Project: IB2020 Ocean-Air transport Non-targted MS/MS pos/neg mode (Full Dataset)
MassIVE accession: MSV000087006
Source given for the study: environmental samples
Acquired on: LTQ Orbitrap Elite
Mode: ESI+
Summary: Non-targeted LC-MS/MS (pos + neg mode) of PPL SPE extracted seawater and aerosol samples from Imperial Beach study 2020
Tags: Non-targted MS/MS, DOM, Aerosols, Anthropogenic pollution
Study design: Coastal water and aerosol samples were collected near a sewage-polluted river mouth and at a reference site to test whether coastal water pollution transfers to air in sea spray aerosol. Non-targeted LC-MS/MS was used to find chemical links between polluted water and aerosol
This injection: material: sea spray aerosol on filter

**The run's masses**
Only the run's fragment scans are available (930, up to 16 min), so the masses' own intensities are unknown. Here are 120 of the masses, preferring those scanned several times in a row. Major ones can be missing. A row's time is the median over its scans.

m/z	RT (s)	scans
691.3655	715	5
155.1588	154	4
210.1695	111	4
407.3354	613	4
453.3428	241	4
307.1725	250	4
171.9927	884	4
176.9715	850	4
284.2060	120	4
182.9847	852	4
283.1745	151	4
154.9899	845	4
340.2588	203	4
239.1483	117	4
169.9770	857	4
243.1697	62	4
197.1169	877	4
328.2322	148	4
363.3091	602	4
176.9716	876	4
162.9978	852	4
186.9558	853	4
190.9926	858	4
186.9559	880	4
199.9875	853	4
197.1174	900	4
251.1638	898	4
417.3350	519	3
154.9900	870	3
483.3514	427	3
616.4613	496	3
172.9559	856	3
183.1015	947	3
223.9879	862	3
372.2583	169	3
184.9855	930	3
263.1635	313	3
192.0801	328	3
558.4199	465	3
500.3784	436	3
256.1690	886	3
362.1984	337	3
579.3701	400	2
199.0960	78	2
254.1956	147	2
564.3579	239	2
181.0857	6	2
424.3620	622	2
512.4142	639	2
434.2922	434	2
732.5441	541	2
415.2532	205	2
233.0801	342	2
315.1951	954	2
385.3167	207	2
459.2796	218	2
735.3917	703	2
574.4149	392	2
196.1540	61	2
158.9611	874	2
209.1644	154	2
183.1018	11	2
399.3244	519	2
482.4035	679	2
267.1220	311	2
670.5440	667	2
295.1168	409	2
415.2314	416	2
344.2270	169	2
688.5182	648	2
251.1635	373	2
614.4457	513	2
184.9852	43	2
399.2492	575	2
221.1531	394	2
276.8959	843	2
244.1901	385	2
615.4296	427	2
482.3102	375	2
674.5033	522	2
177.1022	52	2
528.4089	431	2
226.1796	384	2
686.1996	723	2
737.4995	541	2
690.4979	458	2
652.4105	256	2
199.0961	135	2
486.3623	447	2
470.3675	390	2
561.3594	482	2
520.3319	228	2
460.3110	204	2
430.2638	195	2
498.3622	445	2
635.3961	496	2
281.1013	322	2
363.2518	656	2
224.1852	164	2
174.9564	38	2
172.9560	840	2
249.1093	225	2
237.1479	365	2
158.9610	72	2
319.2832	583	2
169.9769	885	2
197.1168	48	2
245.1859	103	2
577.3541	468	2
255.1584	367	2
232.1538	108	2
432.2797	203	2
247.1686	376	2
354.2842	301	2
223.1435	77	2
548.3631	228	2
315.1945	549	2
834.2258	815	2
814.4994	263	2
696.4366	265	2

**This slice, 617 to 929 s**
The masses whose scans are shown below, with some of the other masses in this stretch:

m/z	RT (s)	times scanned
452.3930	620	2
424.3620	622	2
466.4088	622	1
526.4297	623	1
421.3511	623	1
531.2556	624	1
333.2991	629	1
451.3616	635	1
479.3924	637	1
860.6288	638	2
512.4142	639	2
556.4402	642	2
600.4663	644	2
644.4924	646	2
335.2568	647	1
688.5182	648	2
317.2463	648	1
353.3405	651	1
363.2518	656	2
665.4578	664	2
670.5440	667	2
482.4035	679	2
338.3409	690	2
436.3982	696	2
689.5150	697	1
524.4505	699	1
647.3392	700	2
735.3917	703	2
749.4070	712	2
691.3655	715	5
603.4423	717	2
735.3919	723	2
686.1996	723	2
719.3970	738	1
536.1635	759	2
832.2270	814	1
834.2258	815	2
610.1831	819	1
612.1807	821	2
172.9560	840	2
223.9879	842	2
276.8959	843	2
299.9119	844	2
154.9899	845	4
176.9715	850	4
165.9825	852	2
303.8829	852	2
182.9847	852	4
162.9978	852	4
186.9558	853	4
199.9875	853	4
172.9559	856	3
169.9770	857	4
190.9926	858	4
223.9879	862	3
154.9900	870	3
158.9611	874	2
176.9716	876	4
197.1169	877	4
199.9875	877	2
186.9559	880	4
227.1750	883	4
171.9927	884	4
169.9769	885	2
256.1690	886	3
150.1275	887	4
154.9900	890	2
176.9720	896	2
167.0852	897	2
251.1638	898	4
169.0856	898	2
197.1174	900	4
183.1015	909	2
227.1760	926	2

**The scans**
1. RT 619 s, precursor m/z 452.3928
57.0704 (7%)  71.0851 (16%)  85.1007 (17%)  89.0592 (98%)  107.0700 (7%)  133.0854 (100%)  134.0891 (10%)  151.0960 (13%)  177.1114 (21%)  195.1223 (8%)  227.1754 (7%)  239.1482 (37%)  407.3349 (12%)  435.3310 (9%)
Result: [M+NH4]+ of C24H50O6; probably CCCCCCCCCCCCCCOCCOCCOCCOCCOCCO or a near isomer. Class: Organooxygen compounds.
Fragment ions:
  57.0704 = C4H9+
  71.0851 = C5H11+
  85.1007 = C6H13+
  107.0700 = C4H11O3+
  151.0960 = C6H15O4+
  195.1223 = C8H19O5+
  239.1482 = C10H23O6+
  407.3349 = C22H47O6+ (C2H7N lost)

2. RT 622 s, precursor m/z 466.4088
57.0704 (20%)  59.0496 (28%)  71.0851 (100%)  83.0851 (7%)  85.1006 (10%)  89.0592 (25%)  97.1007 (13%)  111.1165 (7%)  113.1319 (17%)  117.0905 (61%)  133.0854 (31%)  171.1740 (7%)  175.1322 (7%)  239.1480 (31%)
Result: Tentatively CCCCCCCCCCCCCCCOCCOCCOCCOCCOCCO or a related isomer (C25H52O6, [M+NH4]+).
Possible structures for C25H52O6 [M+NH4]+ (probability):
  CCCCCCCCCCCCCCCOCCOCCOCCOCCOCCO: 18%
  something else: 82%
Fragment ions:
  57.0704 = C4H9+
  59.0496 = C3H7O+
  71.0851 = C5H11+
  83.0851 = C6H11+
  85.1006 = C6H13+
  97.1007 = C7H13+
  111.1165 = C8H15+
  113.1319 = C8H17+
  117.0905 = C6H13O2+
  171.1740 = C11H23O+
  175.1322 = C9H19O3+
  239.1480 = C10H23O6+

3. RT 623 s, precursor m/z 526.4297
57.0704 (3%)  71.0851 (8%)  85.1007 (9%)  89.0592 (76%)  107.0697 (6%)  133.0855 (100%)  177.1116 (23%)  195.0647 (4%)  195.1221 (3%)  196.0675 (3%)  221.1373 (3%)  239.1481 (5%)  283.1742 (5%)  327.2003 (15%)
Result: Ion C27H60NO8+, likely [M+NH4]+ of C27H56O8; structure open. Class: Organooxygen compounds.
Possible structures for C27H56O8 [M+NH4]+ (probability):
  CCCCCCCCCCCCCOCCOCCOCCOCCOCCOCCOCCO: 19%
  CCCCCCCCCCCC(C)OCCOCCOCCOCCOCCOCCOCCO (in silico): 10%
  something else: 71%
Fragment ions:
  71.0851 = C5H11+
  85.1007 = C6H13+
  107.0697 = C4H11O3+
  239.1481 = C10H23O6+
  283.1742 = C12H27O7+
  327.2003 = C14H31O8+

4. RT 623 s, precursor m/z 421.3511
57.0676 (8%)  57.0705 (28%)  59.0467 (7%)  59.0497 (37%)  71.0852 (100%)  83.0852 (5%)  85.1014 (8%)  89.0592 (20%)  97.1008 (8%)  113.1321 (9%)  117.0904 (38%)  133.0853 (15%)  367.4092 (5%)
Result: Ion C23H49O6+, likely [M+H]+ of C23H48O6; structure open.
Possible structures for C23H48O6 [M+H]+ (probability):
  CCCCCCCCOCC(C)OCC(C)OCC(C)OCC(C)OCC(C)O (in silico): 6%
  CCCCCCCCOC(C)COC(C)COC(C)COC(C)COC(C)CO: 5%
  CCCCC(CC)COCC(C)OCC(C)OCC(C)OCC(C)OCC(C)O (in silico): 4%
  something else: 85%
Fragment ions:
  57.0705 = C4H9+
  59.0497 = C3H7O+
  71.0852 = C5H11+
  83.0852 = C6H11+
  85.1014 = C6H13+
  97.1008 = C7H13+
  113.1321 = C8H17+
  117.0904 = C6H13O2+

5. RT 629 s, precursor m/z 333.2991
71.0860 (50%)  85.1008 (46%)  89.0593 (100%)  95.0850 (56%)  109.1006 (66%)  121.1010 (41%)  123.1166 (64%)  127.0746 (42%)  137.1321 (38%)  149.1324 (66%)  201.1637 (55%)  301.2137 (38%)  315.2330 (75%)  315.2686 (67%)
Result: Ion C19H41O4+, likely [M+H]+ of C19H40O4; structure open.
Possible structures for C19H40O4 [M+H]+ (probability):
  2-[2-(2-tridecoxyethoxy)ethoxy]ethanol, CCCCCCCCCCCCCOCCOCCOCCO: 26%
  something else: 74%
Fragment ions:
  71.0860 = C5H11+
  85.1008 = C6H13+
  95.0850 = C7H11+
  109.1006 = C8H13+
  121.1010 = C9H13+
  123.1166 = C9H15+
  127.0746 = C7H11O2+
  137.1321 = C10H17+
  149.1324 = C11H17+

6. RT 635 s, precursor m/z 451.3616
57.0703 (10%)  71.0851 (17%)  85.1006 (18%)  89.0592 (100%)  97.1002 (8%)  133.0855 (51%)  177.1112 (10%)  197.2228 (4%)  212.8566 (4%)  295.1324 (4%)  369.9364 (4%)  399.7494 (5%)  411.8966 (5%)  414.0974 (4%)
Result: Ion C24H51O7+, likely [M+H]+ of C24H50O7; structure open. Class: Organooxygen compounds.
Fragment ions:
  57.0703 = C4H9+
  71.0851 = C5H11+
  85.1006 = C6H13+
  97.1002 = C7H13+

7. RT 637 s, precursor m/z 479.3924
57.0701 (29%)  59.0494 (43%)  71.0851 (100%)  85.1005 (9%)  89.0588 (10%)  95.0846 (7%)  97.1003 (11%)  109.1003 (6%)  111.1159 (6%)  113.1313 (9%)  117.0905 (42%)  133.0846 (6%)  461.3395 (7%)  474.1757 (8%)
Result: Ion C26H55O7+, likely [M+H]+ of C26H54O7; structure open.
Possible structures for C26H54O7 [M+H]+ (probability):
  CCCCCCCCOCC(C)OCC(C)OCC(C)OCC(C)OCC(C)OCC(C)O (in silico): 16%
  CCCCCCCCOC(C)COC(C)COC(C)COC(C)COC(C)COC(C)CO: 10%
  something else: 74%
Fragment ions:
  57.0701 = C4H9+
  59.0494 = C3H7O+
  71.0851 = C5H11+
  85.1005 = C6H13+
  95.0846 = C7H11+
  97.1003 = C7H13+
  109.1003 = C8H13+
  111.1159 = C8H15+
  113.1313 = C8H17+
  117.0905 = C6H13O2+

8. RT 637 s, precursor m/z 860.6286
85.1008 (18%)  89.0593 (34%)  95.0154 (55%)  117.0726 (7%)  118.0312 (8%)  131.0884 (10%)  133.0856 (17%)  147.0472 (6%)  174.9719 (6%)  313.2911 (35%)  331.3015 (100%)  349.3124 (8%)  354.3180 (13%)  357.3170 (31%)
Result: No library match. No confident formula. Small ions: 133.0856 C6H13O3+, 89.0593 C4H9O2+, 85.1008 C6H13+. Possible markers: 133.0856 (polyethylene glycol unit), 89.0593 (polyethylene glycol unit).

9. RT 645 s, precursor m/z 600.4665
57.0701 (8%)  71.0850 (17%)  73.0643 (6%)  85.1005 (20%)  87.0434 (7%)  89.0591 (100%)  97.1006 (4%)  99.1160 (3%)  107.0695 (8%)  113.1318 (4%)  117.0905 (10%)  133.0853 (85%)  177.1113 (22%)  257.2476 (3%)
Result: Neutral formula C30H62O10 ([M+NH4]+); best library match Polidocanol, SMILES C(CCCCCCCCCC)COCCOCCOCCOCCOCCOCCOCCOCCOCCO. Chain, branch and double-bond positions are not determined.
Fragment ions:
  57.0701 = C4H9+
  71.0850 = C5H11+
  73.0643 = C4H9O+
  85.1005 = C6H13+
  87.0434 = C4H7O2+
  89.0591 = C4H9O2+
  97.1006 = C7H13+
  99.1160 = C7H15+
  107.0695 = C4H11O3+
  113.1318 = C8H17+
  117.0905 = C6H13O2+
  133.0853 = C6H13O3+
  177.1113 = C8H17O4+

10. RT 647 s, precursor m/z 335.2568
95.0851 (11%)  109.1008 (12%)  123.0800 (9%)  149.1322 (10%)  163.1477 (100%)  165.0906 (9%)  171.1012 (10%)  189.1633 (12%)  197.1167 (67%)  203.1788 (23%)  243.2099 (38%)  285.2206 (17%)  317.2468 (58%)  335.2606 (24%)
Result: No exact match. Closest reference: Grindelic acid, CC1=CCC2C(C)(C)CCCC2(C)C12CCC(C)(CC(=O)O)O2 ([M+H]+ 321.2424), shifted by +14.0157 (+CH2). That gives C21H34O3 ([M+H]+). Most simply one more CH2 (methylated form or homolog), position undetermined. The scaffold is a hypothesis.
Fragment ions:
  95.0851 = C7H11+
  109.1008 = C8H13+
  149.1322 = C11H17+
  163.1477 = C12H19+
  171.1012 = C9H15O3+
  189.1633 = C14H21+
  197.1167 = C11H17O3+
  203.1788 = C15H23+
  243.2099 = C18H27+ (C3H8O3 lost)
  285.2206 = C20H29O+
  317.2468 = C21H33O2+ (H2O lost)
  335.2606 = C21H35O3+ precursor

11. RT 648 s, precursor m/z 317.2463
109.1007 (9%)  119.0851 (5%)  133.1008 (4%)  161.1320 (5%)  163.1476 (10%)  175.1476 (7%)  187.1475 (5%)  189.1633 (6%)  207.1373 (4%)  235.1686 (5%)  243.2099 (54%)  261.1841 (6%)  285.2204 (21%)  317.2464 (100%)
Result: Elutes with scan 10, and together they fit one molecule, C21H34O3, as [M+H]+ there and [M+H-H2O]+ here. That would make the ion C21H33O2+.
Fragment ions:
  109.1007 = C8H13+
  119.0851 = C9H11+
  133.1008 = C10H13+
  161.1320 = C12H17+
  163.1476 = C12H19+
  175.1476 = C13H19+
  187.1475 = C14H19+
  189.1633 = C14H21+
  207.1373 = C13H19O2+
  235.1686 = C15H23O2+ (C6H10 lost)
  243.2099 = C18H27+ (C3H6O2 lost)
  261.1841 = C17H25O2+ (C4H8 lost)
  285.2204 = C20H29O+ (CH4O lost)
  317.2464 = C21H33O2+ precursor

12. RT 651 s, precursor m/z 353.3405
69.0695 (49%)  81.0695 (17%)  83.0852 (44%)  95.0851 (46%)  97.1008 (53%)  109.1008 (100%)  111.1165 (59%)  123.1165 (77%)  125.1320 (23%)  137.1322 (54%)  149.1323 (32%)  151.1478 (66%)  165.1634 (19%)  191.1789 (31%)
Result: Ion C23H45O2+, likely [M+H]+ of C23H44O2; structure open.
Fragment ions:
  69.0695 = C5H9+
  81.0695 = C6H9+
  83.0852 = C6H11+
  95.0851 = C7H11+
  97.1008 = C7H13+
  109.1008 = C8H13+
  111.1165 = C8H15+
  123.1165 = C9H15+
  125.1320 = C9H17+
  137.1322 = C10H17+
  149.1323 = C11H17+
  151.1478 = C11H19+
  165.1634 = C12H21+
  191.1789 = C14H23+

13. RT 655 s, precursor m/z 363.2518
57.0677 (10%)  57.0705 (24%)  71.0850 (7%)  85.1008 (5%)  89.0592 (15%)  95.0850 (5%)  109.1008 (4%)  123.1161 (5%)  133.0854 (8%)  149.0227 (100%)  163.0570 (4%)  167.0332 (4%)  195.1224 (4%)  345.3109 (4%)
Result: Ion C22H35O4+, likely [M+H]+ of C22H34O4; structure open. Class: Benzene and substituted derivatives.
Possible structures for C22H34O4 [M+H]+ (probability):
  Diisoheptyl phthalate, CC(C)CCCCOC(=O)c1ccccc1C(=O)OCCCCC(C)C: 20%
  Diheptyl phthalate, CCCCCCCOC(=O)c1ccccc1C(=O)OCCCCCCC: 20%
  bis(2,4-dimethylpentan-3-yl) benzene-1,2-dicarboxylate, CC(C)C(OC(=O)c1ccccc1C(=O)OC(C(C)C)C(C)C)C(C)C: 5%
  something else: 55%
Fragment ions:
  57.0705 = C4H9+
  71.0850 = C5H11+
  85.1008 = C6H13+
  95.0850 = C7H11+
  123.1161 = C9H15+
  149.0227 = C8H5O3+

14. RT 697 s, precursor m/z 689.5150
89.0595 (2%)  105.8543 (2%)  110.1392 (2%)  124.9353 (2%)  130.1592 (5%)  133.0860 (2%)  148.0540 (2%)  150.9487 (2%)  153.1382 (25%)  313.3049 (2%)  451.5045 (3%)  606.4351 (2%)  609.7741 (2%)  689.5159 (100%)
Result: Composition C36H74NaO10+; not identified further. This ion alone may not settle the call.

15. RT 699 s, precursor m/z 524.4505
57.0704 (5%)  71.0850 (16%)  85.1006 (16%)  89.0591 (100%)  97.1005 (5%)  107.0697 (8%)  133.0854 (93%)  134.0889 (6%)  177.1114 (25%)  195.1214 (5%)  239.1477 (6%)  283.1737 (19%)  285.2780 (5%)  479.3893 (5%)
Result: Tentatively CCCCCCCCCCCCCCCCOCCOCCOCCOCCOCCOCCO or a related isomer (C28H58O7, [M+NH4]+).
Fragment ions:
  57.0704 = C4H9+
  71.0850 = C5H11+
  85.1006 = C6H13+
  97.1005 = C7H13+
  107.0697 = C4H11O3+
  195.1214 = C8H19O5+
  239.1477 = C10H23O6+
  283.1737 = C12H27O7+
  285.2780 = C18H37O2+

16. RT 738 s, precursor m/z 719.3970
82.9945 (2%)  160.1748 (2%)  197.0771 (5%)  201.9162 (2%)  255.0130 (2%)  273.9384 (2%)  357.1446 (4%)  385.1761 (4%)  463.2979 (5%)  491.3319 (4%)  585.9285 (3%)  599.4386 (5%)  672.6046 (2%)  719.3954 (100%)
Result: Ion formula probably C37H60NaO12+. A better scan would help confirm this.

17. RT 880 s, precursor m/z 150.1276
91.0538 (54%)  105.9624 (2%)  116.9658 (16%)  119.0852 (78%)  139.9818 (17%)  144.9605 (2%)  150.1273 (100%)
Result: Composition C10H16N+; not identified further. Class: Benzene and substituted derivatives.
Fragment ions:
  91.0538 = C7H7+ (C3H9N lost)
  119.0852 = C9H11+ (CH5N lost)
  150.1273 = C10H16N+ precursor

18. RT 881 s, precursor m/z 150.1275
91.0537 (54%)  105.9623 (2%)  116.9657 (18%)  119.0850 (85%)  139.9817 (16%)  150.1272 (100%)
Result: Composition C10H16N+; not identified further.
Fragment ions:
  91.0537 = C7H7+ (C3H9N lost)
  119.0850 = C9H11+ (CH5N lost)
  150.1272 = C10H16N+ precursor

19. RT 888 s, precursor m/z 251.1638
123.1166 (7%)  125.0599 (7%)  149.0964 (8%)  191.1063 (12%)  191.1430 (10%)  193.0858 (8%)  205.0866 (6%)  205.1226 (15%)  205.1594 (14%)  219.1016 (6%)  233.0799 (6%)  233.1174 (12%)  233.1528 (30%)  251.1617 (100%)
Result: Composition C15H23O3+; not identified further.
Possible structures for C15H22O3 [M+H]+ (probability):
  Samboginone, (rel)-, CC1=C2C(=O)C(C(C)C)CC(O)C2(C)C(=O)CC1: 13%
  Dendocarbin A, CC1(C)CCCC2(C)C3C(=CCC12)C(=O)OC3O: 5%
  Eutyperemophilane L, CC(C)=C1CC2(C)C(C)CCC(=O)C2C(O)C1=O: 4%
  something else: 78%
Fragment ions:
  123.1166 = C9H15+
  125.0599 = C7H9O2+
  149.0964 = C10H13O+
  191.1063 = C12H15O2+ (C3H8O lost)
  191.1430 = C13H19O+ (C2H4O2 lost)
  193.0858 = C11H13O3+ (C4H10 lost)
  233.1528 = C15H21O2+ (H2O lost)
  251.1617 = C15H23O3+ precursor

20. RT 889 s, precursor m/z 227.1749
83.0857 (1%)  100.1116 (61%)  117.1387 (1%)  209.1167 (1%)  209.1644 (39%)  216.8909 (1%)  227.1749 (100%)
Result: Composition C12H23N2O2+; not identified further.
Fragment ions:
  100.1116 = C6H14N+
  209.1644 = C12H21N2O+ (H2O lost)
  227.1749 = C12H23N2O2+ precursor

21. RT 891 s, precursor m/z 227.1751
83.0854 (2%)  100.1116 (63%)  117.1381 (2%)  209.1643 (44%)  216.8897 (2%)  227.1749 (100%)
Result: Composition C12H23N2O2+; not identified further.
Fragment ions:
  100.1116 = C6H14N+
  209.1643 = C12H21N2O+ (H2O lost)
  227.1749 = C12H23N2O2+ precursor

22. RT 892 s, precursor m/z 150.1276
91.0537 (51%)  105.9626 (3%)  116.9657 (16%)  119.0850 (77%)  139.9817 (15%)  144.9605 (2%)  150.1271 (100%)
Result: Composition C10H16N+; not identified further.
Fragment ions:
  91.0537 = C7H7+ (C3H9N lost)
  119.0850 = C9H11+ (CH5N lost)
  150.1271 = C10H16N+ precursor

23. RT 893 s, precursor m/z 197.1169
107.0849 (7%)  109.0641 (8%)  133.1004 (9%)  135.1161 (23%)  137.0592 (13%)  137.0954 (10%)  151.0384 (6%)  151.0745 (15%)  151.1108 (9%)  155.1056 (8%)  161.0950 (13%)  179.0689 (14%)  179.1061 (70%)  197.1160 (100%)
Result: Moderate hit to Loliolide, CC1(C)CC(O)CC2(C)OC(=O)C=C12; C11H16O3 as [M+H]+. The formula is firmer than the structure.
Fragment ions:
  107.0849 = C8H11+ (C3H6O3 lost)
  109.0641 = C7H9O+ (C4H8O2 lost)
  133.1004 = C10H13+ (CH2O2 + H2O lost)
  135.1161 = C10H15+ (CH2O3 lost)
  137.0592 = C8H9O2+ (C3H8O lost)
  137.0954 = C9H13O+ (C2H4O2 lost)
  151.0745 = C9H11O2+ (C2H6O lost)
  151.1108 = C10H15O+ (CH2O2 lost)
  161.0950 = C11H13O+ (2 H2O lost)
  179.1061 = C11H15O2+ (H2O lost)
  197.1160 = C11H17O3+ precursor

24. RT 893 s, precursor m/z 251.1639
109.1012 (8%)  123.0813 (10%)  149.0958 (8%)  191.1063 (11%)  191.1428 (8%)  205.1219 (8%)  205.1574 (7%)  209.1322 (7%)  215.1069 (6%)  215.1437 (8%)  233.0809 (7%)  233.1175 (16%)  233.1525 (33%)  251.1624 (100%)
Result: Composition C15H23O3+; not identified further.
Fragment ions:
  109.1012 = C8H13+
  149.0958 = C10H13O+
  191.1063 = C12H15O2+ (C3H8O lost)
  191.1428 = C13H19O+ (C2H4O2 lost)
  205.1219 = C13H17O2+ (C2H6O lost)
  205.1574 = C14H21O+ (CH2O2 lost)
  233.1525 = C15H21O2+ (H2O lost)
  251.1624 = C15H23O3+ precursor

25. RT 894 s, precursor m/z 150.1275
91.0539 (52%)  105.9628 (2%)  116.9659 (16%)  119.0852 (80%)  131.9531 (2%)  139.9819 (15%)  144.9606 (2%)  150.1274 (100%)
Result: Composition C10H16N+; not identified further.
Fragment ions:
  91.0539 = C7H7+ (C3H9N lost)
  119.0852 = C9H11+ (CH5N lost)
  150.1274 = C10H16N+ precursor

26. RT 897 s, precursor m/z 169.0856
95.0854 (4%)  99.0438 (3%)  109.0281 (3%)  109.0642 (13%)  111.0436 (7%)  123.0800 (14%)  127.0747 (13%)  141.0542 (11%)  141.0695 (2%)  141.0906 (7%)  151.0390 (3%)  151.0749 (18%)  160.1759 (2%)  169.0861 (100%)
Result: Ion C9H13O3+, likely [M+H]+ of C9H12O3; structure open.
Possible structures for C9H12O3 [M+H]+ (probability):
  3-methyl-2-(3-oxobutyl)-2H-furan-5-one, CC(=O)CCC1OC(=O)C=C1C: 11%
  3,5-dimethyl-5-(2-oxopropyl)furan-2-one, CC(=O)CC1(C)C=C(C)C(=O)O1: 4%
  8-oxaspiro[4.5]decane-7,9-dione, O=C1CC2(CCCC2)CC(=O)O1: 3%
  something else: 82%
Fragment ions:
  95.0854 = C7H11+ (C2H2O3 lost)
  99.0438 = C5H7O2+ (C4H6O lost)
  109.0281 = C6H5O2+ (C3H8O lost)
  109.0642 = C7H9O+ (C2H4O2 lost)
  111.0436 = C6H7O2+ (C3H6O lost)
  123.0800 = C8H11O+ (CH2O2 lost)
  127.0747 = C7H11O2+ (C2H2O lost)
  141.0542 = C7H9O3+ (C2H4 lost)
  141.0906 = C8H13O2+ (CO lost)
  151.0749 = C9H11O2+ (H2O lost)
  169.0861 = C9H13O3+ precursor

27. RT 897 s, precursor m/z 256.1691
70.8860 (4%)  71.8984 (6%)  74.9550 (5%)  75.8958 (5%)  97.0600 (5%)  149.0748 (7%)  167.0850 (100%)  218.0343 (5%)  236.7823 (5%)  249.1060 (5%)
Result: Composition C17H22NO+; not identified further. Class: Benzene and substituted derivatives.
Fragment ions:
  167.0850 = C13H11+ (C4H11NO lost)

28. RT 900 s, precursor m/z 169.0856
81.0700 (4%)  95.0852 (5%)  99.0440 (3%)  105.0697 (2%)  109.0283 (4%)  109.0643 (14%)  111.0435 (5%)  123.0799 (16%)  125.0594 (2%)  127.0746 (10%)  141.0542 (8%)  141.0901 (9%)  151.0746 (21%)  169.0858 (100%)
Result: Ion C9H13O3+, likely [M+H]+ of C9H12O3; structure open.
Possible structures for C9H12O3 [M+H]+ (probability):
  3-methyl-2-(3-oxobutyl)-2H-furan-5-one, CC(=O)CCC1OC(=O)C=C1C: 11%
  3,5-dimethyl-5-(2-oxopropyl)furan-2-one, CC(=O)CC1(C)C=C(C)C(=O)O1: 4%
  8-oxaspiro[4.5]decane-7,9-dione, O=C1CC2(CCCC2)CC(=O)O1: 3%
  something else: 82%
Fragment ions:
  81.0700 = C6H9+ (C3H4O3 lost)
  95.0852 = C7H11+ (C2H2O3 lost)
  99.0440 = C5H7O2+ (C4H6O lost)
  105.0697 = C8H9+ (CH2O2 + H2O lost)
  109.0283 = C6H5O2+ (C3H8O lost)
  109.0643 = C7H9O+ (C2H4O2 lost)
  111.0435 = C6H7O2+ (C3H6O lost)
  123.0799 = C8H11O+ (CH2O2 lost)
  125.0594 = C7H9O2+ (C2H4O lost)
  127.0746 = C7H11O2+ (C2H2O lost)
  141.0542 = C7H9O3+ (C2H4 lost)
  141.0901 = C8H13O2+ (CO lost)
  151.0746 = C9H11O2+ (H2O lost)
  169.0858 = C9H13O3+ precursor

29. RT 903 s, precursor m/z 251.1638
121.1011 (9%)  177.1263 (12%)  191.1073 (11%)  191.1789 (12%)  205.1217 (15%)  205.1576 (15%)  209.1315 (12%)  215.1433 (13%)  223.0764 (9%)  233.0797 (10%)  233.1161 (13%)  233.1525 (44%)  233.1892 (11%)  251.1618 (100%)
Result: Composition C15H23O3+; not identified further.
Fragment ions:
  121.1011 = C9H13+
  177.1263 = C12H17O+ (C3H6O2 lost)
  205.1217 = C13H17O2+ (C2H6O lost)
  205.1576 = C14H21O+ (CH2O2 lost)
  233.1525 = C15H21O2+ (H2O lost)
  251.1618 = C15H23O3+ precursor

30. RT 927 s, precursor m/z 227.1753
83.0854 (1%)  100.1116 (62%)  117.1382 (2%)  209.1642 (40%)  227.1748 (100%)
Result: Composition C12H23N2O2+; not identified further.
Fragment ions:
  100.1116 = C6H14N+
  209.1642 = C12H21N2O+ (H2O lost)
  227.1748 = C12H23N2O2+ precursor

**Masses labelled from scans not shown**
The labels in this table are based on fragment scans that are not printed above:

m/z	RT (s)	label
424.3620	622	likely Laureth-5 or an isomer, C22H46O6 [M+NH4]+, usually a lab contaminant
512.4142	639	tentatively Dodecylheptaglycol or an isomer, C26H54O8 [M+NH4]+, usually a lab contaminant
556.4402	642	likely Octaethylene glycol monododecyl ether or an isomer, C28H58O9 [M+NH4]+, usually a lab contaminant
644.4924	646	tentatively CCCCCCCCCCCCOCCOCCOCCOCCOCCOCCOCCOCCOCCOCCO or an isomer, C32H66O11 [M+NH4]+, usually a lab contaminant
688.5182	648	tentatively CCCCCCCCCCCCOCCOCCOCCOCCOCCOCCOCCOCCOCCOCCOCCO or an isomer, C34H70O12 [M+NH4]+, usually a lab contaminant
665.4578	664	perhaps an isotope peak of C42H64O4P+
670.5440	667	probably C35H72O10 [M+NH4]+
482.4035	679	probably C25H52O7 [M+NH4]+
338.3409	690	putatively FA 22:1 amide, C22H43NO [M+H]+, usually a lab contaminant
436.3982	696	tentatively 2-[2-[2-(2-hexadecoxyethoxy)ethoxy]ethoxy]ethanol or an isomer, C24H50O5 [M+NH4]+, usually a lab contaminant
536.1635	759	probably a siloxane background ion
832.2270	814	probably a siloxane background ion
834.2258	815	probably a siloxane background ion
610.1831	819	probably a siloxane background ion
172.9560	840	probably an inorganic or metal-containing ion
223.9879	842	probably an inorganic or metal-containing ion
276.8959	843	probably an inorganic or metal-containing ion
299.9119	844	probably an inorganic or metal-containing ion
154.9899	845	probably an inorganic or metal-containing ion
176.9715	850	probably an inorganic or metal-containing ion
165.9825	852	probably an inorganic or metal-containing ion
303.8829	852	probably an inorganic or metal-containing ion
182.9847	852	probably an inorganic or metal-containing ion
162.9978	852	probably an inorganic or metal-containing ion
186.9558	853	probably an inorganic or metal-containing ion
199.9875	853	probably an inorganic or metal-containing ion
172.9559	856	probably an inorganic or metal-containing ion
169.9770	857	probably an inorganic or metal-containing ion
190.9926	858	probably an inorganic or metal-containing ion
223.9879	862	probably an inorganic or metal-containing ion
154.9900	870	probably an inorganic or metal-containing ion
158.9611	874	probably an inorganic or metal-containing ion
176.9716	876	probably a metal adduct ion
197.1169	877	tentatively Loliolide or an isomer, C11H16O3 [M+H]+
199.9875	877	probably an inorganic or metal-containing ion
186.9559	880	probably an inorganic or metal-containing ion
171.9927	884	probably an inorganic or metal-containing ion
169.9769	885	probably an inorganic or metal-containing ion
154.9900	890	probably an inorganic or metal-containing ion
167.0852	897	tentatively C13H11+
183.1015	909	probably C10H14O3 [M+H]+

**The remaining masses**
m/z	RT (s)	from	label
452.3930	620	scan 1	likely CCCCCCCCCCCCCCOCCOCCOCCOCCOCCO or an isomer, C24H50O6 [M+NH4]+, usually a lab contaminant
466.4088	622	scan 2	tentatively CCCCCCCCCCCCCCCOCCOCCOCCOCCOCCO or an isomer, C25H52O6 [M+NH4]+, usually a lab contaminant
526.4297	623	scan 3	probably C27H56O8 [M+NH4]+
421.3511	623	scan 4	probably C23H48O6 [M+H]+
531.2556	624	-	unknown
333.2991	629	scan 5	probably C19H40O4 [M+H]+
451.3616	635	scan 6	probably C24H50O7 [M+H]+
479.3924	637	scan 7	probably C26H54O7 [M+H]+
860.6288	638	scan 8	unknown
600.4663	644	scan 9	putatively Polidocanol or an isomer, C30H62O10 [M+NH4]+, usually a lab contaminant
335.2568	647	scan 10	probably C21H34O3 [M+H]+
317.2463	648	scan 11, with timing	probably [M+H-H2O]+ of the molecule that gives 335.2568 (C21H34O3)
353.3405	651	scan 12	probably C23H44O2 [M+H]+
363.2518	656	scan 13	probably C22H34O4 [M+H]+
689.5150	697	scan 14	probably C36H74NaO10+
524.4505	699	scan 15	tentatively CCCCCCCCCCCCCCCCOCCOCCOCCOCCOCCOCCO or an isomer, C28H58O7 [M+NH4]+, usually a lab contaminant
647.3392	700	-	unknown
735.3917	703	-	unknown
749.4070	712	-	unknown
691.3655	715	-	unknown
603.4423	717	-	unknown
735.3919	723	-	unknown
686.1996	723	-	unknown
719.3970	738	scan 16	tentatively C37H60NaO12+
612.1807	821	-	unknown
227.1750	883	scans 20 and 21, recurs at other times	C12H23N2O2+ (perhaps background, or a peak's tail)
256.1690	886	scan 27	C17H22NO+
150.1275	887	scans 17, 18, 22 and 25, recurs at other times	C10H16N+ (perhaps background, or a peak's tail)
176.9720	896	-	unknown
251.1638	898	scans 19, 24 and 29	C15H23O3+
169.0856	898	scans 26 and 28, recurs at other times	probably C9H12O3 [M+H]+ (perhaps background, or a peak's tail)
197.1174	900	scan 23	tentatively Loliolide or an isomer, C11H16O3 [M+H]+
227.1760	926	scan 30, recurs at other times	C12H23N2O2+ (perhaps background, or a peak's tail)

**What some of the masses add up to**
- At 647 s, 2 masses probably come from one molecule, C21H34O3: 335.2568 [M+H]+ and 317.2463 [M+H-H2O]+.